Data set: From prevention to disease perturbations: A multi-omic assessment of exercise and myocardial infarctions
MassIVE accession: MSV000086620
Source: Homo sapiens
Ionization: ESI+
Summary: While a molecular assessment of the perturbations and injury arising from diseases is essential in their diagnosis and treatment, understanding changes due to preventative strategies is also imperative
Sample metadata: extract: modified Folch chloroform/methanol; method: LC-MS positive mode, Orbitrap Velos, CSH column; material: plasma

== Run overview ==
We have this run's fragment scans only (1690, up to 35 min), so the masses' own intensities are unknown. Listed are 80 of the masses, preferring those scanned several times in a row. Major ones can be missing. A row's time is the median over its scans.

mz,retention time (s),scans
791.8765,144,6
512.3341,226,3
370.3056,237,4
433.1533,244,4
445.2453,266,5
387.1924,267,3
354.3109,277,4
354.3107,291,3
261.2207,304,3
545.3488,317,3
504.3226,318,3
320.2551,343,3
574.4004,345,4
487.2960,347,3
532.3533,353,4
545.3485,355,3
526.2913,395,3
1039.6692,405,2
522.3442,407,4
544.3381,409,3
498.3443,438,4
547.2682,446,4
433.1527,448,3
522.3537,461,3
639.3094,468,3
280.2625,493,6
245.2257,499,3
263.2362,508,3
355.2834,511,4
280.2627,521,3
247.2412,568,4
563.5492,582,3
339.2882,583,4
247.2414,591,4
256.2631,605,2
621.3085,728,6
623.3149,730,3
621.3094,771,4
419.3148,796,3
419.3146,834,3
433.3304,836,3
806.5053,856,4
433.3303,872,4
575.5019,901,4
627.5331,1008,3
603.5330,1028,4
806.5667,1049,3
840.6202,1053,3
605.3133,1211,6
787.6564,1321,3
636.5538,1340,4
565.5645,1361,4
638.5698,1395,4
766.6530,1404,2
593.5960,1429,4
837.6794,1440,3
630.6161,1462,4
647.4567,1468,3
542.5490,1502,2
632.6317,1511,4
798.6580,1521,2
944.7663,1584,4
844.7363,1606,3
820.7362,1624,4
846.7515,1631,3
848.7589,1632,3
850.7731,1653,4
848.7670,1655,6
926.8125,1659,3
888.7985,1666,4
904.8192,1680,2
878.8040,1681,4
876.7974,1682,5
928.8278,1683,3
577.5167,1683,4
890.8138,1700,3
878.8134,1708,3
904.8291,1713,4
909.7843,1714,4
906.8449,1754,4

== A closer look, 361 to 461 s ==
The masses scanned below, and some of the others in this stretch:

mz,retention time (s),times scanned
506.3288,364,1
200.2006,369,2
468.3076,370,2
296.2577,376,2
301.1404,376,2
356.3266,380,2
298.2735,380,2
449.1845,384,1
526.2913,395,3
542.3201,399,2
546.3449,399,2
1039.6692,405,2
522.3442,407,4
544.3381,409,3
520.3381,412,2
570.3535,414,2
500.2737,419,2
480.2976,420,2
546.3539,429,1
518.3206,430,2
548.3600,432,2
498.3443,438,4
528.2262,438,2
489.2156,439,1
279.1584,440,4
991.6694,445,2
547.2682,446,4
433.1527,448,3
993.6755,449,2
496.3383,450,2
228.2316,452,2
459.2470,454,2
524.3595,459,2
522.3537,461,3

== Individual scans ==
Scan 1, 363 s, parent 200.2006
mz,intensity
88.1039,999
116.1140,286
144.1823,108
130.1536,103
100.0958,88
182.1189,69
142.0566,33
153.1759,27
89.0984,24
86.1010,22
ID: Ion formula probably C12H26NO+. A better scan would help confirm this. Some main peaks are unassigned, so the spectrum may be mixed.

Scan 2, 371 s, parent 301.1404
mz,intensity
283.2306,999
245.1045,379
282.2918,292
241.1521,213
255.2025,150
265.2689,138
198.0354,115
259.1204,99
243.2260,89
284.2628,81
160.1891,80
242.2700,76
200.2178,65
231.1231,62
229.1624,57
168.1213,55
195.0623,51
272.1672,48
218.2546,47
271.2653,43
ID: The ion is C16H22NaO4+. This ion alone may not settle the call.

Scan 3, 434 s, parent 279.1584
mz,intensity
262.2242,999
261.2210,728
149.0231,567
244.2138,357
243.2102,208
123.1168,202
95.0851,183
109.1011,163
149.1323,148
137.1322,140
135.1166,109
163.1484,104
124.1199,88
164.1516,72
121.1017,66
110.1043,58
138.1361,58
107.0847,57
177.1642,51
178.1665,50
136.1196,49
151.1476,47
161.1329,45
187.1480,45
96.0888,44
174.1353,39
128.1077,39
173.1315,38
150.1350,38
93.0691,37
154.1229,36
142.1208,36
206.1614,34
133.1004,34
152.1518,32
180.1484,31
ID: Likely formula C16H22O4 ([M+H]+, ion C16H23O4+).

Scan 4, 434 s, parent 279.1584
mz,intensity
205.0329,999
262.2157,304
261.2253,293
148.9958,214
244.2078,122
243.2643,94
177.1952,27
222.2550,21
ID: The ion is C16H23O4+. A better scan would help confirm this. Some main peaks are unassigned, so the spectrum may be mixed.

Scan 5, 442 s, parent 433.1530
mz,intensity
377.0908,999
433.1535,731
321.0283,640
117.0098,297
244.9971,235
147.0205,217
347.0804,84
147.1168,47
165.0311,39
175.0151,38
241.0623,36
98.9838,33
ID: Ion formula probably C19H31O7P2+. Estimated probability 0.54.
Fragment ions:
- 147.0205 C5H8O3P+
- 147.1168 C11H15+
- 244.9971 C5H11O7P2+
- 321.0283 C11H15O7P2+
- 347.0804 C14H21O6P2+
- 377.0908 C15H23O7P2+
- 433.1535 C19H31O7P2+ (precursor)
Candidates for C19H30O7P2 [M+H]+, with the chance of each:
- CC(C)(C)c1ccc(OP2(=O)OCC3(COP(=O)(O)C3)CO2)c(C(C)(C)C)c1 (in silico), p=0.16
- none of these, p=0.84

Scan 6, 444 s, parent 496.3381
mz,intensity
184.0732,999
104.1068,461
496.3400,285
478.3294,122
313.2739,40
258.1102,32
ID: lysophosphatidylcholine; LPC 16:0; C24H50NO7P; [M+H]+.
Fragment ions:
- 104.1068 C5H14NO+
- 184.0732 C5H15NO4P+
- 313.2739 C19H37O3+
- 478.3294 C24H49NO6P+
- 496.3400 C24H51NO7P+ (precursor)

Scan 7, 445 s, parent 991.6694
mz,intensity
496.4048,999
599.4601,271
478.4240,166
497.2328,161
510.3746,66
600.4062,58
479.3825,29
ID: Appears at about the same time as scan 6, and together they fit one molecule, C24H50NO7P, as [M+H]+ there and [2M+H]+ here. The ion is then C48H101N2O14P2+.
Fragment ions:
- 478.4240 C30H56NO3+
- 599.4601 C33H63N2O7+

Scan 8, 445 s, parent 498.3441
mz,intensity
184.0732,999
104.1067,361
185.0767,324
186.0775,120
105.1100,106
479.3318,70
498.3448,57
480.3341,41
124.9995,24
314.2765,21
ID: Ion formula probably C24H51NO7P+. What was isolated is the M+2 isotope of that ion. Estimated probability 0.81.

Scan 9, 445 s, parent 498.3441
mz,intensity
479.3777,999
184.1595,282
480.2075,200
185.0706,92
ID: Ion formula probably C24H51NO7P+. What was isolated is the M+2 isotope of that ion.

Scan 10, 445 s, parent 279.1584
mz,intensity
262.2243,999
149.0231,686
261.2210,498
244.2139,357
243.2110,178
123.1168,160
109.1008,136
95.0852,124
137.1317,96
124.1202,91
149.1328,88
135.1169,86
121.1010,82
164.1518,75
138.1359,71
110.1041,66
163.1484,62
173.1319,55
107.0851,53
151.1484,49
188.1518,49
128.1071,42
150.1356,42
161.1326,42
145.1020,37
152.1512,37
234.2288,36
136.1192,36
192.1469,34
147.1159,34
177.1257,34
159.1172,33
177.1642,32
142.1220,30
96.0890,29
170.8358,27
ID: Likely formula C16H22O4 ([M+H]+, ion C16H23O4+).

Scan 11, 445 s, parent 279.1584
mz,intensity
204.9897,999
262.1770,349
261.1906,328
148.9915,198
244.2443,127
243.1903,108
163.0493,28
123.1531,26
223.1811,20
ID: The ion is C16H23O4+. A better scan would help confirm this. Some main peaks are unassigned, so the spectrum may be mixed.

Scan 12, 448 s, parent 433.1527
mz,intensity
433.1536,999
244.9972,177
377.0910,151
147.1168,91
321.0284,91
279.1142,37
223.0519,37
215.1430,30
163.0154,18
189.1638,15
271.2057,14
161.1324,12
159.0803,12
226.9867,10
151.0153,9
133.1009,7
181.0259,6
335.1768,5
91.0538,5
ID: Precursor loses C4H8 to 377.0910. By mass alone: 161.1324 C12H17+, 147.1168 C11H15+. Ranked ion formulas (unconfirmed): C19H31O7P2+, score 0.42; C24H27NaO4P+, score 0.12. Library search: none.

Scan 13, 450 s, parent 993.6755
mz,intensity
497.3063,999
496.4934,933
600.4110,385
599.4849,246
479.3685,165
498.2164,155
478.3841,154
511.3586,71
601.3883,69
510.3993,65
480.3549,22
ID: Ion formula probably C48H101N2O14P2+. What was isolated is the M+2 isotope of that ion. Estimated probability 0.62.

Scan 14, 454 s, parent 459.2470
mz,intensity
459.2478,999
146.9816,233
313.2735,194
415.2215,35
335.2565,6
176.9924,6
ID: Tentatively C=COP(=O)(O)OCC(O)COC(=O)CCCCCCCCCCCCCCC or a related isomer (C21H41O7P, [M+Na]+). Estimated probability 0.51. Class: Glycerophospholipids.
Fragment ions:
- 146.9816 C2H5NaO4P+
- 313.2735 C19H37O3+
- 415.2215 C19H37NaO6P+
- 459.2478 C21H41NaO7P+ (precursor)
Candidates for C21H41O7P [M+Na]+, with the chance of each:
- C=COP(=O)(O)OCC(O)COC(=O)CCCCCCCCCCCCCCC, p=0.25
- CCCCCCCCCCCCCCCC(=O)OCC(O)COP1(=O)OCCO1 (in silico), p=0.10
- none of these, p=0.65

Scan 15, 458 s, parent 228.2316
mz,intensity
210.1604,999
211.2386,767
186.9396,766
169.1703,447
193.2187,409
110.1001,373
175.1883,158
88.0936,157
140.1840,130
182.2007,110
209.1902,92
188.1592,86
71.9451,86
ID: Ion formula probably C14H30NO+. A better scan would help confirm this. Some main peaks are unassigned, so the spectrum may be mixed.

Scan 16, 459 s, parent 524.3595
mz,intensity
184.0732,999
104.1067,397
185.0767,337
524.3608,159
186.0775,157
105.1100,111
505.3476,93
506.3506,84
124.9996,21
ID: Ion formula probably C26H53NO7P+. Estimated probability 0.87. Class: Glycerophospholipids. What was isolated is the M+2 isotope of that ion.

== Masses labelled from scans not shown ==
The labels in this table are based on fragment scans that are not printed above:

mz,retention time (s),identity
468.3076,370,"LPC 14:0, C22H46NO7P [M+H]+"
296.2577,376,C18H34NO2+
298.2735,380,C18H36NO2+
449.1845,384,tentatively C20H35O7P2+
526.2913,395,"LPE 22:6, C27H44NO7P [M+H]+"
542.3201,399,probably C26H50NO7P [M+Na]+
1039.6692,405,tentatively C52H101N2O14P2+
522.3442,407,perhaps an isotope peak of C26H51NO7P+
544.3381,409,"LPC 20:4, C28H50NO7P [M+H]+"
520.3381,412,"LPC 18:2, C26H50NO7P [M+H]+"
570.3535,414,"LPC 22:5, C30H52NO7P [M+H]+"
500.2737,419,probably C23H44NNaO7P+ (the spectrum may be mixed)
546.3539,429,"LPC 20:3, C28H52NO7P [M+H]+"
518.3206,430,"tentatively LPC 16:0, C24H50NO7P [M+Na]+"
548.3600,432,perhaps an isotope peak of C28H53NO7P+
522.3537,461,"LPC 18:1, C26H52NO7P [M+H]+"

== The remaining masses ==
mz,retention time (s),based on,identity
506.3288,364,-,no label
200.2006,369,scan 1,tentatively C12H26NO+ (the spectrum may be mixed)
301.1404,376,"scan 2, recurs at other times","probably C16H22NaO4+ (perhaps background, or a peak's tail)"
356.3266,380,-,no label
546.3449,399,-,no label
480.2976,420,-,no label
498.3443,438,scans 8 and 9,perhaps an isotope peak of C24H51NO7P+
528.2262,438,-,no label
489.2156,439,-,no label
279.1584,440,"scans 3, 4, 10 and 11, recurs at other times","probably C16H22O4 [M+H]+ (perhaps background, or a peak's tail)"
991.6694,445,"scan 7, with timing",probably [2M+H]+ of the molecule that gives 496.3383 (LPC 16:0)
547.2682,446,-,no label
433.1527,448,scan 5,tentatively C19H31O7P2+
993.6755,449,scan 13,perhaps an isotope peak of C48H101N2O14P2+
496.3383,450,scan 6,"LPC 16:0, C24H50NO7P [M+H]+"
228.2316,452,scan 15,tentatively C14H30NO+ (the spectrum may be mixed)
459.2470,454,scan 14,"tentatively C=COP(=O)(O)OCC(O)COC(=O)CCCCCCCCCCCCCCC or an isomer, C21H41O7P [M+Na]+"
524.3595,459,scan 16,perhaps an isotope peak of C26H53NO7P+

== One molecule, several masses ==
- At 450 s, 2 masses probably come from one molecule, LPC 16:0 (C24H50NO7P): 496.3383 [M+H]+ and 991.6694 [2M+H]+.